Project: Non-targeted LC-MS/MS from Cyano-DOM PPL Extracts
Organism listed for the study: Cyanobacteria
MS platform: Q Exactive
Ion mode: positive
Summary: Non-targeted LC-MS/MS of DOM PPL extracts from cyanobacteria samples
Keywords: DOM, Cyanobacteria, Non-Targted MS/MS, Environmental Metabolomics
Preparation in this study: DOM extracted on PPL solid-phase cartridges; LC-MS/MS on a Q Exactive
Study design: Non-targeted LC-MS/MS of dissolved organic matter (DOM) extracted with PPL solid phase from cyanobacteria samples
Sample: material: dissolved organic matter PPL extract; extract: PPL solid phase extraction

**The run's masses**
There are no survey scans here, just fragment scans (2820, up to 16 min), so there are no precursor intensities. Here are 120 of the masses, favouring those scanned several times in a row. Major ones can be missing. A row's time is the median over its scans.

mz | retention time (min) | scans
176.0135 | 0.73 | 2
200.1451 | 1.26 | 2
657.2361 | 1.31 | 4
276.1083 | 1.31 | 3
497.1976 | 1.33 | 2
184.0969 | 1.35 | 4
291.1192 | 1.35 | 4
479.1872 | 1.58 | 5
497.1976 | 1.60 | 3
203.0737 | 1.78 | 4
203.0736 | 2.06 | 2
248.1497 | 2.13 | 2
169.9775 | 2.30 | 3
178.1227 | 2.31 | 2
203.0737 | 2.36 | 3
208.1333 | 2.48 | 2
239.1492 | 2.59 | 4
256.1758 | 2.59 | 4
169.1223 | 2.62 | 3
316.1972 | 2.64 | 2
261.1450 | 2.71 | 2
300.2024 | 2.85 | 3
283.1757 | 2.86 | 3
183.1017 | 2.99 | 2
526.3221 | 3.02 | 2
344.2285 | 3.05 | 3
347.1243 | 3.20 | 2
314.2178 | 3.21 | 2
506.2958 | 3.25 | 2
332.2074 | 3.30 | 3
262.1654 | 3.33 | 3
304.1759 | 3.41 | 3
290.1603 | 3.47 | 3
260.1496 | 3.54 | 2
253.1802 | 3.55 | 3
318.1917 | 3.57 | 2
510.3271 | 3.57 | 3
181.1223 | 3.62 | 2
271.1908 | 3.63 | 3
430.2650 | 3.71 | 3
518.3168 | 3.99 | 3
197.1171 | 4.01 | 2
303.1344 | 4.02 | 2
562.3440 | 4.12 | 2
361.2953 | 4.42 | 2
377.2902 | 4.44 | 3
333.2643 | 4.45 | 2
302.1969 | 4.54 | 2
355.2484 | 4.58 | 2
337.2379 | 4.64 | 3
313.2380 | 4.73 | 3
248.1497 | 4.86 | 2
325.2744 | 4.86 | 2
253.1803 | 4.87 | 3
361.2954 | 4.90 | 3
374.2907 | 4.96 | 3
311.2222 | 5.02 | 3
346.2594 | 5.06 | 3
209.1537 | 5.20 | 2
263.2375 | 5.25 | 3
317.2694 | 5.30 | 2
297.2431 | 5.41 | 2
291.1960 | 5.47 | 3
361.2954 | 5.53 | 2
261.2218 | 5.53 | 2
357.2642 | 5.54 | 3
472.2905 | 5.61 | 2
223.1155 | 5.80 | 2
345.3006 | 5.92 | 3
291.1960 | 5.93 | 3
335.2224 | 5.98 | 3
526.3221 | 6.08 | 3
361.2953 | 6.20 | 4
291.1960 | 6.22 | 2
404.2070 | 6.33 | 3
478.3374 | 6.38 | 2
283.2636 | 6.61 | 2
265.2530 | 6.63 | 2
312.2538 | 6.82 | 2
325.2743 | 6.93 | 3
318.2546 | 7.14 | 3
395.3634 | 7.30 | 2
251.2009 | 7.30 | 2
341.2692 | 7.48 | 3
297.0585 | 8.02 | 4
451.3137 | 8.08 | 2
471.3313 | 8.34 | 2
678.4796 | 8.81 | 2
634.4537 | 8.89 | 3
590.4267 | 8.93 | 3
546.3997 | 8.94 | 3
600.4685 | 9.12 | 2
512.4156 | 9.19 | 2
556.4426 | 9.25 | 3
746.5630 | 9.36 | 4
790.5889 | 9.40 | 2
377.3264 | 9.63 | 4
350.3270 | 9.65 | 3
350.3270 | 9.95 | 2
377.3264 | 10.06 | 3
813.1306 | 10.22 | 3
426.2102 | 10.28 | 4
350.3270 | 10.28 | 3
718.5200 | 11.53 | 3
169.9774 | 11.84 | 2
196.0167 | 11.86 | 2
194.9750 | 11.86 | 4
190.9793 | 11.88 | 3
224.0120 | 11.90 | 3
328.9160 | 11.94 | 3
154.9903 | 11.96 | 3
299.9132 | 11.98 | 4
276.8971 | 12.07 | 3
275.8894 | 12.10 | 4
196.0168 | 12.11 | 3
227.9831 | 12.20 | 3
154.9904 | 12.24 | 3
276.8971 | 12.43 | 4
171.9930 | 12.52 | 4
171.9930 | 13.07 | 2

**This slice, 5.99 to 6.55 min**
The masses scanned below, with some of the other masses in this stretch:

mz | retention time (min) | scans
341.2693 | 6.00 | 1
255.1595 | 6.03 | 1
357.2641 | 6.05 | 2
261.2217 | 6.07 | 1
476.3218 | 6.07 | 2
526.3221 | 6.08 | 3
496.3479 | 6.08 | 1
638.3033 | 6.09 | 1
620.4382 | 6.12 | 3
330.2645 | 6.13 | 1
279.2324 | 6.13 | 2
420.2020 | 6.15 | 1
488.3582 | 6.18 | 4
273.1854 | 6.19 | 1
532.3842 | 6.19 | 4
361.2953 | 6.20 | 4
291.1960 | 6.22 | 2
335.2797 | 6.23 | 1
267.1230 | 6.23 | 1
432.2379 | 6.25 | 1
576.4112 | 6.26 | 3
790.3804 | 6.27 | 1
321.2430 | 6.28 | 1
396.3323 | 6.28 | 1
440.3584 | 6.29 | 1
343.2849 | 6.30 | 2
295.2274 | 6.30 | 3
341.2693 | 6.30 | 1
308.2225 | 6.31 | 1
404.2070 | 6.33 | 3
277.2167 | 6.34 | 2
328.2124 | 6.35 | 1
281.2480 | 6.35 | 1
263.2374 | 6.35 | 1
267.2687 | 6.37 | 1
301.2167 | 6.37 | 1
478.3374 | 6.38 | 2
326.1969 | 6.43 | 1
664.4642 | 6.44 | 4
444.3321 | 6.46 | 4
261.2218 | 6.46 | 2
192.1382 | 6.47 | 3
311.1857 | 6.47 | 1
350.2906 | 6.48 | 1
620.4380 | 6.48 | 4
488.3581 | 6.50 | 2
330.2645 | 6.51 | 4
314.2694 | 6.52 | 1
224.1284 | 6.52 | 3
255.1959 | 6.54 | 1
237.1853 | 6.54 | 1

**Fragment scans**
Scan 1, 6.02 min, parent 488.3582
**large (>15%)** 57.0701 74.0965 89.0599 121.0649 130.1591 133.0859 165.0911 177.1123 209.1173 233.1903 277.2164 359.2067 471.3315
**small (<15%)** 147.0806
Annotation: Tentative composition C26H50NO7+. Estimated probability 0.90.
Peaks:
  57.0701 C4H9+
  121.0649 C8H9O+
  147.0806 C10H11O+
  165.0911 C10H13O2+
  209.1173 C12H17O3+
  233.1903 C16H25O+
  359.2067 C18H31O7+
  471.3315 C26H47O7+ (loss of NH3)

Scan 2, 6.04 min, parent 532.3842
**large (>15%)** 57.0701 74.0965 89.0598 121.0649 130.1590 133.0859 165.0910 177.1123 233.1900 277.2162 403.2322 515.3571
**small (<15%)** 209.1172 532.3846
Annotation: Tentative composition C28H54NO8+. Estimated probability 0.83.
Peaks:
  57.0701 C4H9+
  121.0649 C8H9O+
  165.0910 C10H13O2+
  209.1172 C12H17O3+
  233.1900 C16H25O+
  277.2162 C18H29O2+
  403.2322 C20H35O8+
  515.3571 C28H51O8+ (loss of NH3)
  532.3846 C28H54NO8+ precursor

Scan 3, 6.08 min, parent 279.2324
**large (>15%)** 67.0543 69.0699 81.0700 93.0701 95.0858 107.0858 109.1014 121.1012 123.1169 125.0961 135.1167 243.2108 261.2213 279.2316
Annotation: The ion is C18H31O2+. Estimated probability 1.00.
Peaks:
  67.0543 C5H7+
  69.0699 C5H9+
  81.0700 C6H9+
  93.0701 C7H9+
  95.0858 C7H11+
  107.0858 C8H11+
  109.1014 C8H13+
  121.1012 C9H13+
  123.1169 C9H15+
  125.0961 C8H13O+
  135.1167 C10H15+
  243.2108 C18H27+ (loss of 2 H2O)
  261.2213 C18H29O+ (loss of H2O)
  279.2316 C18H31O2+ precursor

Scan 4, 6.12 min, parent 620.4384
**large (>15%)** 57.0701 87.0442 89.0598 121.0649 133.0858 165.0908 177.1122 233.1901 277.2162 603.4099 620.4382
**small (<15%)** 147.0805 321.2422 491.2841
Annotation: The ion is C32H62NO10+. Estimated probability 1.00.
Peaks:
  57.0701 C4H9+
  87.0442 C4H7O2+
  89.0598 C4H9O2+
  121.0649 C8H9O+
  133.0858 C6H13O3+
  147.0805 C10H11O+
  165.0908 C10H13O2+
  177.1122 C8H17O4+
  233.1901 C16H25O+
  277.2162 C18H29O2+
  321.2422 C20H33O3+
  491.2841 C24H43O10+
  603.4099 C32H59O10+ (loss of NH3)
  620.4382 C32H62NO10+ precursor

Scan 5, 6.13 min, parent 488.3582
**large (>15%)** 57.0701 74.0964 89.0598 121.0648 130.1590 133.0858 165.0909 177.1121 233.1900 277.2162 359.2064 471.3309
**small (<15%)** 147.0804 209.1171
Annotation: The ion is C26H50NO7+. Estimated probability 1.00.
Peaks:
  57.0701 C4H9+
  121.0648 C8H9O+
  147.0804 C10H11O+
  165.0909 C10H13O2+
  209.1171 C12H17O3+
  233.1900 C16H25O+
  359.2064 C18H31O7+
  471.3309 C26H47O7+ (loss of NH3)

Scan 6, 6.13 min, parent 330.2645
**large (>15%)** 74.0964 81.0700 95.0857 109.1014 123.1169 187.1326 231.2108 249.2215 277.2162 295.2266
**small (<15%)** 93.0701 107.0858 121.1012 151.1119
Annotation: The ion is C18H36NO4+. Estimated probability 1.00.
Peaks:
  81.0700 C6H9+
  93.0701 C7H9+
  95.0857 C7H11+
  107.0858 C8H11+
  109.1014 C8H13+
  121.1012 C9H13+
  123.1169 C9H15+
  151.1119 C10H15O+
  187.1326 C10H19O3+
  231.2108 C17H27+
  249.2215 C17H29O+
  277.2162 C18H29O2+ (loss of 2 H2O + NH3)
  295.2266 C18H31O3+ (loss of H2O + NH3)

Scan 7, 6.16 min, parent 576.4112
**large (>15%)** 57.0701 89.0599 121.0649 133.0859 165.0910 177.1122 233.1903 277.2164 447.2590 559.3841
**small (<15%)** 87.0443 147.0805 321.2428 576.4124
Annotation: The ion is C30H58NO9+. Estimated probability 1.00.
Peaks:
  57.0701 C4H9+
  87.0443 C4H7O2+
  89.0599 C4H9O2+
  121.0649 C8H9O+
  133.0859 C6H13O3+
  147.0805 C10H11O+
  165.0910 C10H13O2+
  177.1122 C8H17O4+
  233.1903 C16H25O+
  277.2164 C18H29O2+
  447.2590 C22H39O9+
  559.3841 C30H55O9+ (loss of NH3)
  576.4124 C30H58NO9+ precursor

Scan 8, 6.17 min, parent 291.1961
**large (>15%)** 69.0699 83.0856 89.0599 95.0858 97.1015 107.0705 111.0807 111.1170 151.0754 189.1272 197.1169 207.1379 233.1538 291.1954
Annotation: The ion is C18H27O3+. Estimated probability 1.00.
Peaks:
  69.0699 C5H9+
  83.0856 C6H11+
  95.0858 C7H11+
  97.1015 C7H13+
  107.0705 C4H11O3+
  111.0807 C7H11O+
  111.1170 C8H15+
  151.0754 C9H11O2+
  189.1272 C13H17O+
  197.1169 C11H17O3+ (loss of C7H10)
  207.1379 C13H19O2+ (loss of C5H8O)
  233.1538 C15H21O2+ (loss of C3H6O)
  291.1954 C18H27O3+ precursor

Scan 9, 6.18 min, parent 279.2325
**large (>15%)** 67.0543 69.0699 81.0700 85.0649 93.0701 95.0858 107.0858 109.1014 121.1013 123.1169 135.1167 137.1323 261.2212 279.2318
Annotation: The ion is C18H31O2+. Estimated probability 1.00. Likely class: Fatty Acyls.
Peaks:
  67.0543 C5H7+
  69.0699 C5H9+
  81.0700 C6H9+
  85.0649 C5H9O+
  93.0701 C7H9+
  95.0858 C7H11+
  107.0858 C8H11+
  109.1014 C8H13+
  121.1013 C9H13+
  123.1169 C9H15+
  135.1167 C10H15+
  137.1323 C10H17+
  261.2212 C18H29O+ (loss of H2O)
  279.2318 C18H31O2+ precursor

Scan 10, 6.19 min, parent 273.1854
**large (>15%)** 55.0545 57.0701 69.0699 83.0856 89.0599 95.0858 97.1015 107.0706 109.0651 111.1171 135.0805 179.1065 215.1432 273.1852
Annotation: The ion is C18H25O2+. Estimated probability 0.99.
Peaks:
  55.0545 C4H7+
  57.0701 C4H9+
  69.0699 C5H9+
  83.0856 C6H11+
  95.0858 C7H11+
  97.1015 C7H13+
  109.0651 C7H9O+
  111.1171 C8H15+
  135.0805 C9H11O+
  179.1065 C11H15O2+ (loss of C7H10)
  215.1432 C15H19O+ (loss of C3H6O)
  273.1852 C18H25O2+ precursor

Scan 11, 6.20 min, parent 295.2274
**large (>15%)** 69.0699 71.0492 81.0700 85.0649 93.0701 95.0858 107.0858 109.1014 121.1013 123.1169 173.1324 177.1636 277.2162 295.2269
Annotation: The ion is C18H31O3+. Estimated probability 1.00.
Peaks:
  69.0699 C5H9+
  71.0492 C4H7O+
  81.0700 C6H9+
  85.0649 C5H9O+
  93.0701 C7H9+
  95.0858 C7H11+
  107.0858 C8H11+
  109.1014 C8H13+
  121.1013 C9H13+
  123.1169 C9H15+
  177.1636 C13H21+
  277.2162 C18H29O2+ (loss of H2O)
  295.2269 C18H31O3+ precursor

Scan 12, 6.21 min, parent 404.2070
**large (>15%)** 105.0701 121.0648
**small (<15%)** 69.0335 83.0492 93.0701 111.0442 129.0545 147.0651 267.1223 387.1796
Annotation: Ion C22H30NO6+, likely [M+NH4]+ of C22H26O6; structure open. Estimated probability 0.98.
Candidates for C22H26O6 [M+NH4]+, with the chance of each:
  Cc1ccc(C2OC3COC(c4ccc(C)cc4)OC3C(C(O)CO)O2)cc1 (0.47)
  Cc1ccc(C2OCC(C(O)C(O)C3COC(c4ccc(C)cc4)O3)O2)cc1 (0.09)
  Cc1ccccc1C1OC2COC(c3ccccc3C)OC2C(C(O)CO)O1 (0.04)
  Cc1ccc(C2OCC(C3OC(c4ccc(C)cc4)OC3C(O)CO)O2)cc1 (0.03)
  none of these (0.37)
Peaks:
  69.0335 C4H5O+
  93.0701 C7H9+
  105.0701 C8H9+
  111.0442 C6H7O2+
  121.0648 C8H9O+
  129.0545 C6H9O3+
  147.0651 C6H11O4+

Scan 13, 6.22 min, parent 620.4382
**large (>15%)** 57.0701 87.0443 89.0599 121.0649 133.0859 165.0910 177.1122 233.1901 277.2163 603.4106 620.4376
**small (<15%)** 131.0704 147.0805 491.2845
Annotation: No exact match. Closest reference: Nonoxynol-9, CCCCCCCCCc1ccc(OCCOCCOCCOCCOCCOCCOCCOCCOCCO)cc1 ([M+NH4]+ 634.4525), shifted by -14.0157 (-CH2). Ion C32H62NO10+, neutral C32H58O10. Probably one CH2 fewer (demethylated form or lower homolog); the site is not known. Treat the relationship as a lead only.
Peaks:
  57.0701 C4H9+
  87.0443 C4H7O2+
  89.0599 C4H9O2+
  121.0649 C8H9O+
  131.0704 C6H11O3+
  133.0859 C6H13O3+
  147.0805 C10H11O+
  165.0910 C10H13O2+
  177.1122 C8H17O4+
  233.1901 C16H25O+
  277.2163 C18H29O2+
  491.2845 C24H43O10+
  603.4106 C32H59O10+ (loss of NH3)
  620.4376 C32H62NO10+ precursor

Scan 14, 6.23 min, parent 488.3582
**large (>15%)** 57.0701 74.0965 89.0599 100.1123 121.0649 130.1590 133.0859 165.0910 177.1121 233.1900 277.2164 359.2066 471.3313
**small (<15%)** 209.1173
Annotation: The ion is C26H50NO7+. Estimated probability 1.00. Likely class: Benzene and substituted derivatives.
Peaks:
  57.0701 C4H9+
  121.0649 C8H9O+
  165.0910 C10H13O2+
  209.1173 C12H17O3+
  233.1900 C16H25O+
  359.2066 C18H31O7+
  471.3313 C26H47O7+ (loss of NH3)

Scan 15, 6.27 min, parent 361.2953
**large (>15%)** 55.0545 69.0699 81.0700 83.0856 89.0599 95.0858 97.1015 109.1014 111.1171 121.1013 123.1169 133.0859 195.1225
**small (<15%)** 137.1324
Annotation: The ion is C20H41O5+. Estimated probability 0.99. Likely class: Prenol lipids.
Peaks:
  55.0545 C4H7+
  69.0699 C5H9+
  81.0700 C6H9+
  83.0856 C6H11+
  95.0858 C7H11+
  97.1015 C7H13+
  109.1014 C8H13+
  111.1171 C8H15+
  121.1013 C9H13+
  123.1169 C9H15+
  137.1324 C10H17+
  195.1225 C8H19O5+

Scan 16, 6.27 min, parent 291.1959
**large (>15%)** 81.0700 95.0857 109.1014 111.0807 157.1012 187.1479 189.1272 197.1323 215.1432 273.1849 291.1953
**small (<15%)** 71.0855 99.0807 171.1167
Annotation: The ion is C18H27O3+. Estimated probability 1.00.
Peaks:
  71.0855 C5H11+
  81.0700 C6H9+
  95.0857 C7H11+
  99.0807 C6H11O+
  109.1014 C8H13+
  111.0807 C7H11O+
  157.1012 C12H13+
  171.1167 C13H15+
  187.1479 C14H19+
  189.1272 C13H17O+
  197.1323 C15H17+
  215.1432 C15H19O+ (loss of C3H8O2)
  273.1849 C18H25O2+ (loss of H2O)
  291.1953 C18H27O3+ precursor

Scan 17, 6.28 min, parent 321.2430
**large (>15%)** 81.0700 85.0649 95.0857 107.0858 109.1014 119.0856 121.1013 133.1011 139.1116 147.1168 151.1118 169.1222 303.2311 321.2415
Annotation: The ion is C20H33O3+. Estimated probability 1.00.
Peaks:
  81.0700 C6H9+
  85.0649 C5H9O+
  95.0857 C7H11+
  107.0858 C8H11+
  109.1014 C8H13+
  119.0856 C9H11+
  121.1013 C9H13+
  133.1011 C10H13+
  139.1116 C9H15O+
  147.1168 C11H15+
  151.1118 C10H15O+
  169.1222 C10H17O2+
  303.2311 C20H31O2+ (loss of H2O)
  321.2415 C20H33O3+ precursor

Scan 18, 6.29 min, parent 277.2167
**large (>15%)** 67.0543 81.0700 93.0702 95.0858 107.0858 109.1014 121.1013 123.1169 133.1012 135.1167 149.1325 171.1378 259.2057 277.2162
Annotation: The ion is C18H29O2+. May be an in-source fragment. Estimated probability 1.00.
Peaks:
  67.0543 C5H7+
  81.0700 C6H9+
  93.0702 C7H9+
  95.0858 C7H11+
  107.0858 C8H11+
  109.1014 C8H13+
  121.1013 C9H13+
  123.1169 C9H15+
  133.1012 C10H13+
  135.1167 C10H15+
  149.1325 C11H17+
  171.1378 C10H19O2+
  259.2057 C18H27O+ (loss of H2O)
  277.2162 C18H29O2+ precursor

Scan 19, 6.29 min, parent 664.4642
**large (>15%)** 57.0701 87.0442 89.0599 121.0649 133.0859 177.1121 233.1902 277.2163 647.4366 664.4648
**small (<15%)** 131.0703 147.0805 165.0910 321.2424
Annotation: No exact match. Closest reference: Nonoxynol-9, CCCCCCCCCc1ccc(OCCOCCOCCOCCOCCOCCOCCOCCOCCO)cc1 ([M+NH4]+ 634.4525), shifted by +30.0106 (+CH2O). Ion C34H66NO11+, neutral C34H62O11. The link is tentative.
Peaks:
  57.0701 C4H9+
  87.0442 C4H7O2+
  89.0599 C4H9O2+
  121.0649 C8H9O+
  131.0703 C6H11O3+
  133.0859 C6H13O3+
  147.0805 C10H11O+
  165.0910 C10H13O2+
  177.1121 C8H17O4+
  277.2163 C18H29O2+
  321.2424 C20H33O3+
  647.4366 C34H63O11+ (loss of NH3)
  664.4648 C34H66NO11+ precursor

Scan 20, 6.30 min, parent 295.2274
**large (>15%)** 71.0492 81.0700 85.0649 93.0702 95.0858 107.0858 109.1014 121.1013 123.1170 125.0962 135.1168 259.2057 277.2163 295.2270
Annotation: The ion is C18H31O3+. Estimated probability 1.00.
Peaks:
  71.0492 C4H7O+
  81.0700 C6H9+
  85.0649 C5H9O+
  93.0702 C7H9+
  95.0858 C7H11+
  107.0858 C8H11+
  109.1014 C8H13+
  121.1013 C9H13+
  123.1170 C9H15+
  125.0962 C8H13O+
  135.1168 C10H15+
  259.2057 C18H27O+ (loss of 2 H2O)
  277.2163 C18H29O2+ (loss of H2O)
  295.2270 C18H31O3+ precursor

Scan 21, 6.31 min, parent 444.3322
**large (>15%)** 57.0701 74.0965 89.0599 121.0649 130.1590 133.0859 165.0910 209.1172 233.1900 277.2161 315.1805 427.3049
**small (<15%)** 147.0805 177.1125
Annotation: The ion is C24H46NO6+. Estimated probability 1.00.
Peaks:
  57.0701 C4H9+
  121.0649 C8H9O+
  147.0805 C10H11O+
  165.0910 C10H13O2+
  209.1172 C12H17O3+
  233.1900 C16H25O+
  315.1805 C16H27O6+
  427.3049 C24H43O6+ (loss of NH3)

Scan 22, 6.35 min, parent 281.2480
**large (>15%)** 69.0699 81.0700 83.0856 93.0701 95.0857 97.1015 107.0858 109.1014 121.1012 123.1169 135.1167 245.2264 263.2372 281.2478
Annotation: The ion is C18H33O2+. Estimated probability 1.00.
Peaks:
  69.0699 C5H9+
  81.0700 C6H9+
  83.0856 C6H11+
  93.0701 C7H9+
  95.0857 C7H11+
  97.1015 C7H13+
  107.0858 C8H11+
  109.1014 C8H13+
  121.1012 C9H13+
  123.1169 C9H15+
  135.1167 C10H15+
  245.2264 C18H29+ (loss of 2 H2O)
  263.2372 C18H31O+ (loss of H2O)
  281.2478 C18H33O2+ precursor

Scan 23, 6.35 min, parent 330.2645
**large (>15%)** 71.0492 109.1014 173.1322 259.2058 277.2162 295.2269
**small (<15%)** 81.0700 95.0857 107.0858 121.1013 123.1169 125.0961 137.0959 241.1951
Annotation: The ion is C18H36NO4+. Estimated probability 0.99.
Peaks:
  71.0492 C4H7O+
  81.0700 C6H9+
  95.0857 C7H11+
  107.0858 C8H11+
  109.1014 C8H13+
  121.1013 C9H13+
  123.1169 C9H15+
  125.0961 C8H13O+
  137.0959 C9H13O+
  173.1322 C13H17+
  241.1951 C18H25+
  259.2058 C18H27O+
  277.2162 C18H29O2+ (loss of 2 H2O + NH3)
  295.2269 C18H31O3+ (loss of H2O + NH3)

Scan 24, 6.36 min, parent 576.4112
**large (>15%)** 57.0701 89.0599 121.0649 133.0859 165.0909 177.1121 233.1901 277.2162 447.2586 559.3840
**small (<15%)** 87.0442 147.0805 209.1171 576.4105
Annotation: The ion is C30H58NO9+. Estimated probability 1.00.
Peaks:
  57.0701 C4H9+
  87.0442 C4H7O2+
  89.0599 C4H9O2+
  121.0649 C8H9O+
  133.0859 C6H13O3+
  147.0805 C10H11O+
  165.0909 C10H13O2+
  177.1121 C8H17O4+
  209.1171 C12H17O3+
  233.1901 C16H25O+
  277.2162 C18H29O2+
  447.2586 C22H39O9+
  559.3840 C30H55O9+ (loss of NH3)
  576.4105 C30H58NO9+ precursor

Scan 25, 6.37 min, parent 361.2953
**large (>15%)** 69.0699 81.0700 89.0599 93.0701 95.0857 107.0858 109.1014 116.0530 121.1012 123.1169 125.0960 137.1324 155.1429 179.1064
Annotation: Ion C20H41O5+, likely [M+H]+ of C20H40O5; structure open. Estimated probability 0.93. Likely class: Prenol lipids.
Peaks:
  69.0699 C5H9+
  81.0700 C6H9+
  93.0701 C7H9+
  95.0857 C7H11+
  107.0858 C8H11+
  109.1014 C8H13+
  121.1012 C9H13+
  123.1169 C9H15+
  125.0960 C8H13O+
  137.1324 C10H17+
  155.1429 C10H19O+
  179.1064 C11H15O2+

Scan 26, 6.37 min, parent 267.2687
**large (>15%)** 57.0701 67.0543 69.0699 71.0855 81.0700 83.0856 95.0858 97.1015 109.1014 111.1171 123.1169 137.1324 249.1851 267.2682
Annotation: A weak lead: FOH 18:2, C18H34O, [M+H]+. Estimated probability 0.52.
Peaks:
  57.0701 C4H9+
  67.0543 C5H7+
  69.0699 C5H9+
  71.0855 C5H11+
  81.0700 C6H9+
  83.0856 C6H11+
  95.0858 C7H11+
  97.1015 C7H13+
  109.1014 C8H13+
  111.1171 C8H15+
  123.1169 C9H15+
  137.1324 C10H17+
  267.2682 C18H35O+ precursor

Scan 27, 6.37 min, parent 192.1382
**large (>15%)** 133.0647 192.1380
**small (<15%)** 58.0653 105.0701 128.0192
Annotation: The ion is C12H18NO+. Estimated probability 0.91.
Peaks:
  58.0653 C3H8N+
  105.0701 C8H9+ (loss of C4H9NO)
  133.0647 C9H9O+ (loss of C3H9N)
  192.1380 C12H18NO+ precursor

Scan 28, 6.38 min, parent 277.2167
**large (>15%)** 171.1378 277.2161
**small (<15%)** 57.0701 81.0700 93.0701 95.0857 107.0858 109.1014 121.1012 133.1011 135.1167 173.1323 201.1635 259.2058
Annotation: The ion is C18H29O2+. May be an in-source fragment. Estimated probability 1.00.
Peaks:
  57.0701 C4H9+
  81.0700 C6H9+
  93.0701 C7H9+
  95.0857 C7H11+
  107.0858 C8H11+
  109.1014 C8H13+
  121.1012 C9H13+
  133.1011 C10H13+
  135.1167 C10H15+
  171.1378 C10H19O2+
  173.1323 C13H17+
  201.1635 C15H21+ (loss of C3H8O2)
  259.2058 C18H27O+ (loss of H2O)
  277.2161 C18H29O2+ precursor

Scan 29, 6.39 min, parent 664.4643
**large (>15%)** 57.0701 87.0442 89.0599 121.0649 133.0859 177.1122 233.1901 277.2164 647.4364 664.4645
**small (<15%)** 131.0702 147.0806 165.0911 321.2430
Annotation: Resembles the [M+NH4]+ spectrum of Nonoxynol-9 (CCCCCCCCCc1ccc(OCCOCCOCCOCCOCCOCCOCCOCCOCCO)cc1, m/z 634.4525); the precursor differs by +CH2O. Likely C34H62O11, observed as [M+NH4]+. The link is tentative.
Peaks:
  57.0701 C4H9+
  87.0442 C4H7O2+
  89.0599 C4H9O2+
  121.0649 C8H9O+
  131.0702 C6H11O3+
  133.0859 C6H13O3+
  147.0806 C10H11O+
  165.0911 C10H13O2+
  177.1122 C8H17O4+
  277.2164 C18H29O2+
  321.2430 C20H33O3+
  647.4364 C34H63O11+ (loss of NH3)
  664.4645 C34H66NO11+ precursor

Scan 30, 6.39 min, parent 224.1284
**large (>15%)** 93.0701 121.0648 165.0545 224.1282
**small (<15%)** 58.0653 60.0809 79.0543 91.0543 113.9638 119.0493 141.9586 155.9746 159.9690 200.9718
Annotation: The ion is C12H18NO3+. Estimated probability 1.00.
Peaks:
  58.0653 C3H8N+
  60.0809 C3H10N+
  79.0543 C6H7+
  91.0543 C7H7+
  93.0701 C7H9+
  119.0493 C8H7O+
  121.0648 C8H9O+
  165.0545 C9H9O3+ (loss of C3H9N)
  224.1282 C12H18NO3+ precursor

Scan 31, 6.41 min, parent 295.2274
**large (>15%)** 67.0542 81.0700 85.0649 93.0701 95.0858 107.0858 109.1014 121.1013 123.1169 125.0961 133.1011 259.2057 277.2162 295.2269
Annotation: The ion is C18H31O3+. Estimated probability 1.00.
Peaks:
  67.0542 C5H7+
  81.0700 C6H9+
  85.0649 C5H9O+
  93.0701 C7H9+
  95.0858 C7H11+
  107.0858 C8H11+
  109.1014 C8H13+
  121.1013 C9H13+
  123.1169 C9H15+
  125.0961 C8H13O+
  133.1011 C10H13+
  259.2057 C18H27O+ (loss of 2 H2O)
  277.2162 C18H29O2+ (loss of H2O)
  295.2269 C18H31O3+ precursor

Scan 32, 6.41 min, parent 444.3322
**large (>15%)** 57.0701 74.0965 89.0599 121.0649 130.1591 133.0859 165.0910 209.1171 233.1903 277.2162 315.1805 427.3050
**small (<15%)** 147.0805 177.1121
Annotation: The ion is C24H46NO6+. Estimated probability 1.00.
Peaks:
  57.0701 C4H9+
  121.0649 C8H9O+
  147.0805 C10H11O+
  165.0910 C10H13O2+
  209.1171 C12H17O3+
  233.1903 C16H25O+
  315.1805 C16H27O6+
  427.3050 C24H43O6+ (loss of NH3)

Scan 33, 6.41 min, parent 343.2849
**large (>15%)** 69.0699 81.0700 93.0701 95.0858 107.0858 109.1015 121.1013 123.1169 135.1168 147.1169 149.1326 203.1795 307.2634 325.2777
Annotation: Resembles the [M+H]+ spectrum of FA 20:2 (m/z 309.2788); the precursor differs by +H2O2. So [M+H]+ of C20H38O4. Treat the relationship as a lead only.
Peaks:
  81.0700 C6H9+
  93.0701 C7H9+
  95.0858 C7H11+
  107.0858 C8H11+
  109.1015 C8H13+
  121.1013 C9H13+
  123.1169 C9H15+
  135.1168 C10H15+
  147.1169 C11H15+
  149.1326 C11H17+
  307.2634 C20H35O2+ (loss of 2 H2O)

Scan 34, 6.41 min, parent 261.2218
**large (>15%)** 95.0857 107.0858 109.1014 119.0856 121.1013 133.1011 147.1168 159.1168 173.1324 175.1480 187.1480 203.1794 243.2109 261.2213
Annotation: The ion is C18H29O+. Estimated probability 1.00.
Peaks:
  95.0857 C7H11+
  107.0858 C8H11+
  109.1014 C8H13+
  119.0856 C9H11+
  121.1013 C9H13+
  133.1011 C10H13+
  147.1168 C11H15+
  159.1168 C12H15+
  173.1324 C13H17+ (loss of C5H12O)
  175.1480 C13H19+ (loss of C5H10O)
  187.1480 C14H19+ (loss of C4H10O)
  203.1794 C15H23+ (loss of C3H6O)
  243.2109 C18H27+ (loss of H2O)
  261.2213 C18H29O+ precursor

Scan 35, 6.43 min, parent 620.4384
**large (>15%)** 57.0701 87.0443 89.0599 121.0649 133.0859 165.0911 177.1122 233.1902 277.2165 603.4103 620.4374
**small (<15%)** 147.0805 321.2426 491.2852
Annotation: The ion is C32H62NO10+. Estimated probability 1.00.
Peaks:
  57.0701 C4H9+
  87.0443 C4H7O2+
  89.0599 C4H9O2+
  121.0649 C8H9O+
  133.0859 C6H13O3+
  147.0805 C10H11O+
  165.0911 C10H13O2+
  177.1122 C8H17O4+
  233.1902 C16H25O+
  277.2165 C18H29O2+
  321.2426 C20H33O3+
  491.2852 C24H43O10+
  603.4103 C32H59O10+ (loss of NH3)
  620.4374 C32H62NO10+ precursor

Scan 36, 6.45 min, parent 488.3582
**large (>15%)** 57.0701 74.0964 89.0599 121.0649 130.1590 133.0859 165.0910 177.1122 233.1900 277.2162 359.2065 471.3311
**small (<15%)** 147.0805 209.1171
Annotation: The ion is C26H50NO7+. Estimated probability 1.00.
Peaks:
  57.0701 C4H9+
  121.0649 C8H9O+
  147.0805 C10H11O+
  165.0910 C10H13O2+
  209.1171 C12H17O3+
  233.1900 C16H25O+
  359.2065 C18H31O7+
  471.3311 C26H47O7+ (loss of NH3)

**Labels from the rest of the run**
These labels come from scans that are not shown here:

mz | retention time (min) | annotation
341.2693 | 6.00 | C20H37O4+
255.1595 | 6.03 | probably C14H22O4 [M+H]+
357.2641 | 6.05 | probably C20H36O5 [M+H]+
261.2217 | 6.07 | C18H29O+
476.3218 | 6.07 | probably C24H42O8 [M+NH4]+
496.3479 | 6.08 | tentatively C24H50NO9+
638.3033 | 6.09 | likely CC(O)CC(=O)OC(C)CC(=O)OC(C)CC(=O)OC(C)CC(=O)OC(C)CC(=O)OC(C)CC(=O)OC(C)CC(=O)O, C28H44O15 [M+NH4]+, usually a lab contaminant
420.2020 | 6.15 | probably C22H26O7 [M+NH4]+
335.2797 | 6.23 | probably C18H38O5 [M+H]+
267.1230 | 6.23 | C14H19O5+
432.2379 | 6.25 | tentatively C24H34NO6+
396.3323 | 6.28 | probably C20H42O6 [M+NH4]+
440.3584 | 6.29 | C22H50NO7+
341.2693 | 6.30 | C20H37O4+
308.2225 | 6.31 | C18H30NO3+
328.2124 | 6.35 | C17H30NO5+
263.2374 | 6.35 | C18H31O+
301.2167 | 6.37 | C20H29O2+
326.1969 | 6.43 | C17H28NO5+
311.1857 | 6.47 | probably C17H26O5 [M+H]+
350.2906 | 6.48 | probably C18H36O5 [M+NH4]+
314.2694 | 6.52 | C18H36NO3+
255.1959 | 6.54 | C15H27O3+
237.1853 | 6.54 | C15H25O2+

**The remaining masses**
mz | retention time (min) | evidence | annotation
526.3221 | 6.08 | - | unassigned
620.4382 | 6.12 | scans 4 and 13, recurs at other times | probably C32H58O10 [M+NH4]+ (perhaps background, or a peak's tail)
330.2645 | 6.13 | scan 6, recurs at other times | C18H36NO4+ (perhaps background, or a peak's tail)
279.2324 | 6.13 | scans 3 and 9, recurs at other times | C18H31O2+ (perhaps background, or a peak's tail)
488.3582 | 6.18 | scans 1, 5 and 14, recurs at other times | tentatively C26H50NO7+ (perhaps background, or a peak's tail)
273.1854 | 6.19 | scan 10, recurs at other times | C18H25O2+ (perhaps background, or a peak's tail)
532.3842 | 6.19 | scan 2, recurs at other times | tentatively C28H54NO8+ (perhaps background, or a peak's tail)
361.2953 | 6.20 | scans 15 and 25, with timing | probably [M+H-H2O]+ of the molecule that gives 396.3323 (C20H42O6)
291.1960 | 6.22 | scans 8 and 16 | C18H27O3+
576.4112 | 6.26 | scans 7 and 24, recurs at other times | C30H58NO9+ (perhaps background, or a peak's tail)
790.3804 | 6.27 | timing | probably [2M+NH4]+ of the molecule that gives 404.2070 (C22H26O6)
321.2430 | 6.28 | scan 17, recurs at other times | C20H33O3+ (perhaps background, or a peak's tail)
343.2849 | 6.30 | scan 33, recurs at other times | probably C20H38O4 [M+H]+ (perhaps background, or a peak's tail)
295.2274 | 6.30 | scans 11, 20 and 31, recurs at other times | C18H31O3+ (perhaps background, or a peak's tail)
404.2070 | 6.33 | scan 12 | probably C22H26O6 [M+NH4]+
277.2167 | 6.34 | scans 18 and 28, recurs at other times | C18H29O2+ (perhaps background, or a peak's tail)
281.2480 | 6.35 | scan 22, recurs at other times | C18H33O2+ (perhaps background, or a peak's tail)
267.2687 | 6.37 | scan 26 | tentatively FOH 18:2, C18H34O [M+H]+
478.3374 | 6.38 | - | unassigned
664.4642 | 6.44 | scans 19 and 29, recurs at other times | probably C34H62O11 [M+NH4]+ (perhaps background, or a peak's tail)
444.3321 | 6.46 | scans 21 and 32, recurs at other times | C24H46NO6+ (perhaps background, or a peak's tail)
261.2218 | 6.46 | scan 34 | C18H29O+
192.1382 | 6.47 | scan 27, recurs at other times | C12H18NO+ (perhaps background, or a peak's tail)
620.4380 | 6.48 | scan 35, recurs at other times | C32H62NO10+ (perhaps background, or a peak's tail)
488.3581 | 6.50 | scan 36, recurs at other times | C26H50NO7+ (perhaps background, or a peak's tail)
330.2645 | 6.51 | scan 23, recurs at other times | C18H36NO4+ (perhaps background, or a peak's tail)
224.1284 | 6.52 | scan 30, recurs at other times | C12H18NO3+ (perhaps background, or a peak's tail)

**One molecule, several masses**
- At 6.28 min, 2 masses probably come from one molecule, C20H42O6: 396.3323 [M+NH4]+ and 361.2953 [M+H-H2O]+.
- At 6.33 min, 2 masses probably come from one molecule, C22H26O6: 404.2070 [M+NH4]+ and 790.3804 [2M+NH4]+.